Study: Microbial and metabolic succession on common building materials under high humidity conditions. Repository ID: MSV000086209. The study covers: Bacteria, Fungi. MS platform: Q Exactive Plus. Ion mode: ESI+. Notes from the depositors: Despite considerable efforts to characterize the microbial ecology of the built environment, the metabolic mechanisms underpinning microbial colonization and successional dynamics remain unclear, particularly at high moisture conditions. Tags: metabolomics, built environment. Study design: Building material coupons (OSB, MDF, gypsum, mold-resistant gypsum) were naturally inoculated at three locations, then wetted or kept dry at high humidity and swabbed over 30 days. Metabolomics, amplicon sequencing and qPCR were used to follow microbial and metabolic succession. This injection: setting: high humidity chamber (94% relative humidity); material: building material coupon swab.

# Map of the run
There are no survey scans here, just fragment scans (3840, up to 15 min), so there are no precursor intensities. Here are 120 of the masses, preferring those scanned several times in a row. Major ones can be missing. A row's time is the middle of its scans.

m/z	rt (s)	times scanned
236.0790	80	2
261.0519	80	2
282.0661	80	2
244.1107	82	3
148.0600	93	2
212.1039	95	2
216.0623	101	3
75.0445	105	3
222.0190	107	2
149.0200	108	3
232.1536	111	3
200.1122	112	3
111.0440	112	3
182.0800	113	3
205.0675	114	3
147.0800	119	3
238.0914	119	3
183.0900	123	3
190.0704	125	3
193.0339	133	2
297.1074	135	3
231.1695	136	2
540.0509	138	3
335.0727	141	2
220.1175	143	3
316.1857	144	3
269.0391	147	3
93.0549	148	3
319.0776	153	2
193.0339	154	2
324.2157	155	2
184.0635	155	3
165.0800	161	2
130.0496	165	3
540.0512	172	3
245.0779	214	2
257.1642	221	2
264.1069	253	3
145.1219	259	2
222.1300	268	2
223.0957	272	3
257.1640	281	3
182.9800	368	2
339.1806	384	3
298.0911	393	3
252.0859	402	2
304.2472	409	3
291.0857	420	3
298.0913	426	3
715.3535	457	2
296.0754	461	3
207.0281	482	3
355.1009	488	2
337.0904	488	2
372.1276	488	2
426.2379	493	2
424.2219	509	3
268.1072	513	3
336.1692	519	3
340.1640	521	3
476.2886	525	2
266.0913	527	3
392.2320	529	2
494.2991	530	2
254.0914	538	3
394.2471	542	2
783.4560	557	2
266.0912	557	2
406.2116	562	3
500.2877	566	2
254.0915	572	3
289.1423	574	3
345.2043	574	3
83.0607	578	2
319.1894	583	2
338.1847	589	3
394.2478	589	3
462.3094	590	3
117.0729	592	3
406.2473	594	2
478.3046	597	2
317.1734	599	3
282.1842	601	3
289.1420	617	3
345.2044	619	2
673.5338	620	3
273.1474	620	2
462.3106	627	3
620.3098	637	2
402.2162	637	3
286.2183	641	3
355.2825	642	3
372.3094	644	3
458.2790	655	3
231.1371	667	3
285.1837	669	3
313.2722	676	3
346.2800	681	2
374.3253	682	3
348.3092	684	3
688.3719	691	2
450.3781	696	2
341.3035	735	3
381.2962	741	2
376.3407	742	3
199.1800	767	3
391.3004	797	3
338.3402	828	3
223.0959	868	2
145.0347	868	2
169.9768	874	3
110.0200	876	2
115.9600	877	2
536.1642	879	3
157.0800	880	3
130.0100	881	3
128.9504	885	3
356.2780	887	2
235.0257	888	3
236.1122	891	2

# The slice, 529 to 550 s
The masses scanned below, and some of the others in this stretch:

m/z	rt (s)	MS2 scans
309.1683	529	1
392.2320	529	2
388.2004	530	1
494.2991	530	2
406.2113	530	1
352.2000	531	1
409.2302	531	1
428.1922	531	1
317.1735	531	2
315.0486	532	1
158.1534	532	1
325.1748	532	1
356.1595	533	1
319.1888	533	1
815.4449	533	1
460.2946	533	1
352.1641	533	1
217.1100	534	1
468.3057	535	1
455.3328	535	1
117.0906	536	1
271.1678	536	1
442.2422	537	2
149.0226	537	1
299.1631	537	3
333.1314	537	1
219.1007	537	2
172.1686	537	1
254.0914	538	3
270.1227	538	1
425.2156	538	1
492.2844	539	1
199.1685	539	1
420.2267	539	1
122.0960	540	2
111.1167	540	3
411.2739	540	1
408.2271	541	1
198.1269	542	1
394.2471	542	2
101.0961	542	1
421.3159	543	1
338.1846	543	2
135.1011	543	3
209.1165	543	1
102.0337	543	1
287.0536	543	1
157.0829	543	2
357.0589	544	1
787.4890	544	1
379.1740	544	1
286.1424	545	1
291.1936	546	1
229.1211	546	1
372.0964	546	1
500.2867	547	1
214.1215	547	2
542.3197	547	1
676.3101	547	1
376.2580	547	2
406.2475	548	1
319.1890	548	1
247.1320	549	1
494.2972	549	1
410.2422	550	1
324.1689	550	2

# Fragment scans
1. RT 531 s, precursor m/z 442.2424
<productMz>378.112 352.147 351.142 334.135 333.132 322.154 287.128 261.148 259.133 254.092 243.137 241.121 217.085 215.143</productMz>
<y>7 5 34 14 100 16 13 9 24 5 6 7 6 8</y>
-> Ion C22H36NO8+, likely [M+NH4]+ of C22H32O8; structure open. Some main peaks are unassigned, so the spectrum may be mixed.

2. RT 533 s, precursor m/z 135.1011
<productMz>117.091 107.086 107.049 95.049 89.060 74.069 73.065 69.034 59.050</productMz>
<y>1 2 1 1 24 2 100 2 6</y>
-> Likely 2-(2-Ethoxyethoxy)ethanol, CCOCCOCCO (C6H14O3, [M+H]+). Estimated probability 0.80.
Peak formulas, by exact mass: m/z 59.050 C3H7O+ (loss of C3H8O2) | m/z 73.065 C4H9O+ (loss of C2H6O2) | m/z 89.060 C4H9O2+ (loss of C2H6O)
Possible structures for C6H14O3 [M+H]+ (probability): 2-(2-Ethoxyethoxy)ethanol, CCOCCOCCO: 80% | something else: 20%

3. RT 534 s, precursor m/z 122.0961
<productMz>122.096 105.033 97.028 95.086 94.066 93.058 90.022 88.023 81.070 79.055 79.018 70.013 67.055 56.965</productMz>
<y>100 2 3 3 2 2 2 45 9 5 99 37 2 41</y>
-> Composition C8H12N+; not identified further. This scan alone may not settle the call. Some main peaks are unassigned, so the spectrum may be mixed.

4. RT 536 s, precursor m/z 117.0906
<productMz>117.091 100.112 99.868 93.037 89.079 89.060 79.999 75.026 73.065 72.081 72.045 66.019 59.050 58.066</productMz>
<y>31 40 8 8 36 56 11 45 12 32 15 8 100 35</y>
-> Ion formula probably C6H13O2+. Some main peaks are unassigned, so the spectrum may be mixed.

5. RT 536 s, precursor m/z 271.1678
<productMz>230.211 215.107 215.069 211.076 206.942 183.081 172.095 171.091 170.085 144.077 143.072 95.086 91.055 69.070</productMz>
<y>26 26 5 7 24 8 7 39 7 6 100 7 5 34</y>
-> Mass differences fit C4H8 to 215.107. Small ions: 95.086 C7H11+, 91.055 C7H7+, 69.070 C5H9+. No formula scored well. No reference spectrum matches.

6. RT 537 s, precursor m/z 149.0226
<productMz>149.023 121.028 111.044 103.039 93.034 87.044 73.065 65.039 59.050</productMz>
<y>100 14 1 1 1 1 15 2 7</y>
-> Composition C8H5O3+; not identified further. Possibly formed in the source.

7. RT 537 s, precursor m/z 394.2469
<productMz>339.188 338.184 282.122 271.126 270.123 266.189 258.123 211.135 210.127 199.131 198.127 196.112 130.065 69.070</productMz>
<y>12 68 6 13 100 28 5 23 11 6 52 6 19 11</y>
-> Ion C24H32N3O2+, likely [M+H]+ of C24H31N3O2; structure open. Estimated probability 1.00.
Peak formulas, by exact mass: m/z 69.070 C5H9+ | m/z 130.065 C9H8N+ | m/z 196.112 C14H14N+ | m/z 198.127 C14H16N+ | m/z 210.127 C15H16N+ | m/z 211.135 C15H17N+• | m/z 258.123 C14H16N3O2+ | m/z 266.189 C19H24N+ | m/z 270.123 C15H16N3O2+ | m/z 282.122 C16H16N3O2+
Possible structures for C24H31N3O2 [M+H]+ (probability): tardioxopiperazine A, C=CC(C)(C)c1[nH]c2ccc(CC=C(C)C)cc2c1CC1N=C(O)C(C)N=C1O: 24% | C=CC(C)(C)c1[nH]c2c(CC=C(C)C)cccc2c1CC1NC(=O)C(C)NC1=O: 20% | CC(C)=CCC12CC3C(=O)NC(C)C(=O)N3C1(CC=C(C)C)Nc1ccccc12: 5% | CC(C)=CCN1c2ccccc2C2(CC=C(C)C)CC3C(=O)NC(C)C(=O)N3C12: 4% | something else: 47%

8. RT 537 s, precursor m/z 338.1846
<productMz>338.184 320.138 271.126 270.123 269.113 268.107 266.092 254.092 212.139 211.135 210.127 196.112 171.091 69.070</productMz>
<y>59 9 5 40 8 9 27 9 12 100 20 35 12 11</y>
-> Ion C20H24N3O2+, likely [M+H]+ of C20H23N3O2; structure open. This scan alone may not settle the call. Estimated probability 0.75.
Peak formulas, by exact mass: m/z 69.070 C5H9+ | m/z 171.091 C11H11N2+ | m/z 196.112 C14H14N+ | m/z 210.127 C15H16N+ | m/z 211.135 C15H17N+• | m/z 254.092 C14H12N3O2+ (loss of C6H12) | m/z 266.092 C15H12N3O2+ (loss of C5H12) | m/z 268.107 C15H14N3O2+ (loss of C5H10) | m/z 270.123 C15H16N3O2+ (loss of C5H8) | m/z 338.184 C20H24N3O2+ precursor

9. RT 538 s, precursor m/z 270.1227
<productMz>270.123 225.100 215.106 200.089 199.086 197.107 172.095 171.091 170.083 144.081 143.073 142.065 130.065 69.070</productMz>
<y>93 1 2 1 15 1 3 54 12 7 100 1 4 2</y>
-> Composition C15H16N3O2+; not identified further. Estimated probability 0.99.
Peak formulas, by exact mass: m/z 130.065 C9H8N+ | m/z 143.073 C10H9N+• | m/z 144.081 C10H10N+ | m/z 170.083 C11H10N2+• | m/z 171.091 C11H11N2+ (loss of C4H5NO2) | m/z 199.086 C12H11N2O+ (loss of C3H5NO) | m/z 270.123 C15H16N3O2+ precursor

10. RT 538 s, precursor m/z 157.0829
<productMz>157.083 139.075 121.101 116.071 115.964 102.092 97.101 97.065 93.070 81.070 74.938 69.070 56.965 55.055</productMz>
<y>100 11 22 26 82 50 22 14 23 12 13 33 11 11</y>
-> Ion formula probably C6H14NaO3+. This ion alone may not settle the call. Some main peaks are unassigned, so the spectrum may be mixed.

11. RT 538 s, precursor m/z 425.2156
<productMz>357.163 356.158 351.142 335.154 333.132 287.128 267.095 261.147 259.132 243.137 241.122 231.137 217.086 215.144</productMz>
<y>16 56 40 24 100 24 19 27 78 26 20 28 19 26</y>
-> Appears at about the same time as scan 1, and together they fit one molecule, C22H32O8, as [M+NH4]+ there and [M+H]+ here. The ion is then C22H33O8+.

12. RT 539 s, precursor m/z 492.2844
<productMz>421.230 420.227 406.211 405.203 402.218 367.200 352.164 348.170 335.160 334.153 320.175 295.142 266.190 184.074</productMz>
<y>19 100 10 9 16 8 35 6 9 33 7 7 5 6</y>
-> Ion C29H38N3O4+, likely [M+H]+ of C29H37N3O4; structure open. This scan alone may not settle the call. Estimated probability 0.87.
Peak formulas, by exact mass: m/z 266.190 C19H24N+ | m/z 320.175 C20H22N3O+ | m/z 348.170 C21H22N3O2+ | m/z 367.200 C22H27N2O3+ | m/z 402.218 C25H28N3O2+ (loss of C4H10O2) | m/z 406.211 C24H28N3O3+ (loss of C5H10O) | m/z 420.227 C25H30N3O3+ (loss of C4H8O)

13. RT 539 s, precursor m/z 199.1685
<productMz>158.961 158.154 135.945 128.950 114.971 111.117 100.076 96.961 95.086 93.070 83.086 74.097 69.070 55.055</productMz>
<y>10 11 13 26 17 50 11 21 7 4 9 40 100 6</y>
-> Ion C12H23O2+, likely [M+H]+ of C12H22O2; structure open. Estimated probability 0.88.
Peak formulas, by exact mass: m/z 55.055 C4H7+ | m/z 69.070 C5H9+ | m/z 83.086 C6H11+ | m/z 93.070 C7H9+ | m/z 95.086 C7H11+ | m/z 111.117 C8H15+ (loss of C4H8O2)

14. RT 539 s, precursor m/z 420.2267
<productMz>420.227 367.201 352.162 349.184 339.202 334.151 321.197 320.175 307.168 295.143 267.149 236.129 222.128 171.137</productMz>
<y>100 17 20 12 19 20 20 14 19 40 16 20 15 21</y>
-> Ion formula probably C25H30N3O3+. Estimated probability 0.57.
Peak formulas, by exact mass: m/z 171.137 C10H19O2+ | m/z 222.128 C16H16N+ | m/z 267.149 C17H19N2O+ | m/z 295.143 C18H19N2O2+ | m/z 320.175 C20H22N3O+ | m/z 321.197 C21H25N2O+ (loss of C4H5NO2) | m/z 367.201 C22H27N2O3+ (loss of C3H3N) | m/z 420.227 C25H30N3O3+ precursor

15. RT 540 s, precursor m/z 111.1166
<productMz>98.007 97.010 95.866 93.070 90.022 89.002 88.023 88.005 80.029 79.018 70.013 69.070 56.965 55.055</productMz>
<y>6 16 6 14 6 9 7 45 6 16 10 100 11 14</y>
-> Composition C8H15+; not identified further. This scan alone may not settle the call. Estimated probability 0.98.
Peak formulas, by exact mass: m/z 55.055 C4H7+ (loss of C4H8) | m/z 69.070 C5H9+ (loss of C3H6)

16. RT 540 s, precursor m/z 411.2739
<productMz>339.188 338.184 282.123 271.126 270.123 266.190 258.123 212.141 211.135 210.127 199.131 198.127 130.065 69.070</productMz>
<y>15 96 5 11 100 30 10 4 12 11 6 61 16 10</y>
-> Appears at about the same time as scan 7, and together they fit one molecule, C24H31N3O2, as [M+H]+ there and [M+NH4]+ here. So this ion is probably C24H35N4O2+.
Peak formulas, by exact mass: m/z 69.070 C5H9+ | m/z 130.065 C9H8N+ | m/z 198.127 C14H16N+ | m/z 210.127 C15H16N+ | m/z 211.135 C15H17N+• | m/z 258.123 C14H16N3O2+ | m/z 266.190 C19H24N+ | m/z 270.123 C15H16N3O2+ | m/z 282.123 C16H16N3O2+

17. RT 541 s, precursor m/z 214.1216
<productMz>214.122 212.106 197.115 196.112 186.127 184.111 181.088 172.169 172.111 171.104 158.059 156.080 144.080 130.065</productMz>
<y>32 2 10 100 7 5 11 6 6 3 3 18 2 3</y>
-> Ion C14H16NO+, likely [M+H]+ of C14H15NO; structure open. Estimated probability 0.89.
Peak formulas, by exact mass: m/z 156.080 C11H10N+ (loss of C3H6O) | m/z 172.111 C12H14N+ (loss of C2H2O) | m/z 181.088 C13H11N+• | m/z 184.111 C13H14N+ (loss of CH2O) | m/z 186.127 C13H16N+ (loss of CO) | m/z 196.112 C14H14N+ (loss of H2O) | m/z 214.122 C14H16NO+ precursor
Possible structures for C14H15NO [M+H]+ (probability): [6-[(1E)-3-methylbuta-1,3-dienyl]-1H-indol-3-yl]methanol, C=C(C)C=Cc1ccc2c(CO)c[nH]c2c1: 10% | something else: 90%

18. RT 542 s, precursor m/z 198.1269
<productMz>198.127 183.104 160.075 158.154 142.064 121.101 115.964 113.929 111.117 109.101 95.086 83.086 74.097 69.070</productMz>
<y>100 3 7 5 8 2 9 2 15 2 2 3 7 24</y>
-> Ion formula probably C14H16N+. This scan alone may not settle the call.

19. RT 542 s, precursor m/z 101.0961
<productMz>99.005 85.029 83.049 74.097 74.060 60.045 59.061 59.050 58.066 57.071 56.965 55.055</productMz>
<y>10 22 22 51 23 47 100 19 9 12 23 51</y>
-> Ion C6H13O+, likely [M+H]+ of C6H12O; structure open. Some main peaks are unassigned, so the spectrum may be mixed.

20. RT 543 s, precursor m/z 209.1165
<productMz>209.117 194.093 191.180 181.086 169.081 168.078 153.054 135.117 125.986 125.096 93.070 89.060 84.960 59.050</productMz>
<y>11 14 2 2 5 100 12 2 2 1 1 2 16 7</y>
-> [M+H]+ of C12H16O3; best candidate, uncertain: Elemicin, C=CCc1cc(OC)c(OC)c(OC)c1. Estimated probability 0.50.
Peak formulas, by exact mass: m/z 59.050 C3H7O+ | m/z 153.054 C8H9O3+ (loss of C4H8) | m/z 168.078 C9H12O3+• | m/z 194.093 C11H14O3+• | m/z 209.117 C12H17O3+ precursor
Possible structures for C12H16O3 [M+H]+ (probability): Elemicin, C=CCc1cc(OC)c(OC)c(OC)c1: 50% | gamma-Asarone, C=CCc1cc(OC)c(OC)cc1OC: 22% | something else: 28%

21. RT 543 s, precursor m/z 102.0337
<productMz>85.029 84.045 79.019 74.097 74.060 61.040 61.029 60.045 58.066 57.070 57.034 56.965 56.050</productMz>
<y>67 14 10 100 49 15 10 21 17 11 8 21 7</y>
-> No formula scored well. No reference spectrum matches.

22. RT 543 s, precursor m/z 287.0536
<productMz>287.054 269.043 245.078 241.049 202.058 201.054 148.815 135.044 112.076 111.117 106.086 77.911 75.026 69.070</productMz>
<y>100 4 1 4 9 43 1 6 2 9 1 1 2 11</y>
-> Ion formula probably C15H11O6+. Estimated probability 0.78.
Peak formulas, by exact mass: m/z 135.044 C8H7O2+ | m/z 201.054 C12H9O3+ (loss of C3H2O3) | m/z 241.049 C14H9O4+ (loss of CH2O2) | m/z 287.054 C15H11O6+ precursor

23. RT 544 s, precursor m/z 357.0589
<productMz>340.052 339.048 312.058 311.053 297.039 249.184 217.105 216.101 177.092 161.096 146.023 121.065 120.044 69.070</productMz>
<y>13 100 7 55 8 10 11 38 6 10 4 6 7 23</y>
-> Small ions: 121.065 C8H9O+, 69.070 C5H9+. No formula scored well. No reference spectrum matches.

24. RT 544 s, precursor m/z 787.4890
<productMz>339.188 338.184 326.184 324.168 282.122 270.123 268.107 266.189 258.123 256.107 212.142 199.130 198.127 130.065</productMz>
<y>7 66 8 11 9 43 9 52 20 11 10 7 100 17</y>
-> Comes out with scan 7, and together they fit one molecule, C24H31N3O2, as [M+H]+ there and [2M+H]+ here. So this ion is probably C48H63N6O4+.
Peak formulas, by exact mass: m/z 130.065 C9H8N+ | m/z 198.127 C14H16N+ | m/z 212.142 C15H18N+ | m/z 256.107 C14H14N3O2+ | m/z 258.123 C14H16N3O2+ | m/z 266.189 C19H24N+ | m/z 270.123 C15H16N3O2+ | m/z 324.168 C17H20N6O+• | m/z 326.184 C14H24N5O4+ | m/z 338.184 C18H22N6O+•

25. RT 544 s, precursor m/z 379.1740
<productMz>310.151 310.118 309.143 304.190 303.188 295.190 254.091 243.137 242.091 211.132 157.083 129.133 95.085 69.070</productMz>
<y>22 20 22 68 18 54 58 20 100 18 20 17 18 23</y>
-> Composition C20H27O7+; not identified further. This scan alone may not settle the call.

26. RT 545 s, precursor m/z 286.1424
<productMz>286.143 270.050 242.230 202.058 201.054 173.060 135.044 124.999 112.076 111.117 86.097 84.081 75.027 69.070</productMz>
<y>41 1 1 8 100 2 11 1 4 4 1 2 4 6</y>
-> Level 2: Piperine | C17H19NO3 | [M+H]+ | O=C(C=CC=Cc1ccc2c(c1)OCO2)N1CCCCC1.
Peak formulas, by exact mass: m/z 69.070 C5H9+ | m/z 84.081 C5H10N+ tetrahydropyridinium (piperidine type) | m/z 86.097 C5H12N+ | m/z 112.076 C6H10NO+ | m/z 135.044 C8H7O2+ | m/z 173.060 C11H9O2+ | m/z 201.054 C12H9O3+ (loss of C5H11N) | m/z 286.143 C17H20NO3+ precursor

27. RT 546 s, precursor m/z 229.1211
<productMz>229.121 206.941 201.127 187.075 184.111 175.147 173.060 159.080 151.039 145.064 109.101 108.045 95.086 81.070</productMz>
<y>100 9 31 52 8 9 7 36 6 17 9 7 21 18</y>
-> Composition C15H17O2+; not identified further. Estimated probability 1.00.
Peak formulas, by exact mass: m/z 81.070 C6H9+ | m/z 95.086 C7H11+ | m/z 109.101 C8H13+ | m/z 145.064 C10H9O+ (loss of C5H8O) | m/z 159.080 C11H11O+ (loss of C4H6O) | m/z 173.060 C11H9O2+ (loss of C4H8) | m/z 187.075 C12H11O2+ (loss of C3H6) | m/z 201.127 C14H17O+ (loss of CO) | m/z 229.121 C15H17O2+ precursor

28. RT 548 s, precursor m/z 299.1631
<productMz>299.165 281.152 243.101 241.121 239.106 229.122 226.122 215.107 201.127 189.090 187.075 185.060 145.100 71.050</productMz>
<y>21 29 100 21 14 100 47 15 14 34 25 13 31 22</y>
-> Composition C19H23O3+; not identified further. Estimated probability 0.97.
Peak formulas, by exact mass: m/z 71.050 C4H7O+ | m/z 145.100 C11H13+ | m/z 185.060 C12H9O2+ | m/z 187.075 C12H11O2+ | m/z 189.090 C12H13O2+ | m/z 201.127 C14H17O+ (loss of C5H6O2) | m/z 215.107 C14H15O2+ (loss of C5H8O) | m/z 229.122 C15H17O2+ (loss of C4H6O) | m/z 239.106 C16H15O2+ (loss of C3H8O) | m/z 241.121 C16H17O2+ (loss of C3H6O) | m/z 243.101 C15H15O3+ (loss of C4H8) | m/z 299.165 C19H23O3+ precursor
Possible structures for C19H22O3 [M+H]+ (probability): CCCC(=O)C12C=Cc3c(CC=C(C)C)ccc(O)c3C1O2 (in silico): 7% | Auroglaucin, CC=CC=CC=Cc1c(O)cc(CC=C(C)C)c(O)c1C=O: 7% | CCCC=C1OC1=Cc1ccc(CC=C(C)C)c(O)c1C=O: 4% | euroticin B, CC1C=CC2CCc3c(O)cc4c(c3C2O1)OC(C)(C)C=C4: 3% | something else: 79%

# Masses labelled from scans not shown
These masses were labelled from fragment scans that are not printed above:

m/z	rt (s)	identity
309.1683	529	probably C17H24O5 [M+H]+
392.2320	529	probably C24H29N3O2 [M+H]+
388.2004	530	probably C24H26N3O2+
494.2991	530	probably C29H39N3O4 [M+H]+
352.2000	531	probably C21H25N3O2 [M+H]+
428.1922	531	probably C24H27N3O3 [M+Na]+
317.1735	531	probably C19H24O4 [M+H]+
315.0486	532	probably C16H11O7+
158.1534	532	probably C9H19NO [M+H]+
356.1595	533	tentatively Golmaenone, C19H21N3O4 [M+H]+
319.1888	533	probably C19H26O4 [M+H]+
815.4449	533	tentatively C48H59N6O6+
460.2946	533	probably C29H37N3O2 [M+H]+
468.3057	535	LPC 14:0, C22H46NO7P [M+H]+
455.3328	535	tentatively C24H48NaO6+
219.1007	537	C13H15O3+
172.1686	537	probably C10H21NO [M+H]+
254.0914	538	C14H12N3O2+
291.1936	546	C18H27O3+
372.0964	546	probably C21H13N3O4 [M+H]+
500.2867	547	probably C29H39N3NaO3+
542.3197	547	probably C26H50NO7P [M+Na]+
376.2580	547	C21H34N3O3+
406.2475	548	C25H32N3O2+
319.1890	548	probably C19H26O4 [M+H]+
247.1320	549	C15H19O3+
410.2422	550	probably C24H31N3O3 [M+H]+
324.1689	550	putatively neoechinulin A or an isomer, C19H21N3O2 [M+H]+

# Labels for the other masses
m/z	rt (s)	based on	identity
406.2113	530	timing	probably [M+H]+ of the molecule that gives 428.1922 (C24H27N3O3)
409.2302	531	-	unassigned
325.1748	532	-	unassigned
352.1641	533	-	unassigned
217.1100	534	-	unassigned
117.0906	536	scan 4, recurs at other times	tentatively C6H13O2+ (the spectrum may be mixed) (perhaps background, or a peak's tail)
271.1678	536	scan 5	unassigned
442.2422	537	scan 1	probably C22H32O8 [M+NH4]+ (the spectrum may be mixed)
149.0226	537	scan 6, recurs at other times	probably C8H5O3+ (perhaps background, or a peak's tail)
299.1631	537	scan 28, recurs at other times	C19H23O3+ (perhaps background, or a peak's tail)
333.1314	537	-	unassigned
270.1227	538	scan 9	C15H16N3O2+
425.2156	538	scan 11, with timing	probably [M+H]+ of the molecule that gives 442.2422 (C22H32O8)
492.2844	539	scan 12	probably C29H37N3O4 [M+H]+
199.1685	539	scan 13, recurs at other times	probably C12H22O2 [M+H]+ (perhaps background, or a peak's tail)
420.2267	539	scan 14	tentatively C25H30N3O3+
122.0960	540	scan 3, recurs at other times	probably C8H12N+ (the spectrum may be mixed) (perhaps background, or a peak's tail)
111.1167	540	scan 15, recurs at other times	probably C8H15+ (perhaps background, or a peak's tail)
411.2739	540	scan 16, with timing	probably [M+NH4]+ of the molecule that gives 394.2471 (C24H31N3O2)
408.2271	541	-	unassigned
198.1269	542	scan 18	tentatively C14H16N+
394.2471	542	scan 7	probably C24H31N3O2 [M+H]+
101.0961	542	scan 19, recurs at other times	probably C6H12O [M+H]+ (the spectrum may be mixed) (perhaps background, or a peak's tail)
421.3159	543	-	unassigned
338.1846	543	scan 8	probably C20H23N3O2 [M+H]+
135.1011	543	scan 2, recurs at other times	likely 2-(2-Ethoxyethoxy)ethanol, C6H14O3 [M+H]+, usually a lab contaminant (perhaps background, or a peak's tail)
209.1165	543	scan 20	tentatively Elemicin, C12H16O3 [M+H]+
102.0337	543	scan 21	unassigned
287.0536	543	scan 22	tentatively C15H11O6+
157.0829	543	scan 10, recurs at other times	tentatively C6H14NaO3+ (the spectrum may be mixed) (perhaps background, or a peak's tail)
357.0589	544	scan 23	unassigned
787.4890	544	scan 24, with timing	probably [2M+H]+ of the molecule that gives 394.2471 (C24H31N3O2)
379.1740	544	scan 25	probably C20H27O7+
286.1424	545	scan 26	putatively Piperine, C17H19NO3 [M+H]+
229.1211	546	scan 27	C15H17O2+
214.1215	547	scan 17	probably C14H15NO [M+H]+
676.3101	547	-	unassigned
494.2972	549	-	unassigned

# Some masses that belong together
- At 531 s, 2 masses probably come from one molecule, C24H27N3O3: 428.1922 [M+Na]+ and 406.2113 [M+H]+.
- At 537 s, 2 masses probably come from one molecule, C22H32O8: 442.2422 [M+NH4]+ and 425.2156 [M+H]+.
- At 542 s, 3 masses probably come from one molecule, C24H31N3O2: 394.2471 [M+H]+, 411.2739 [M+NH4]+ and 787.4890 [2M+H]+.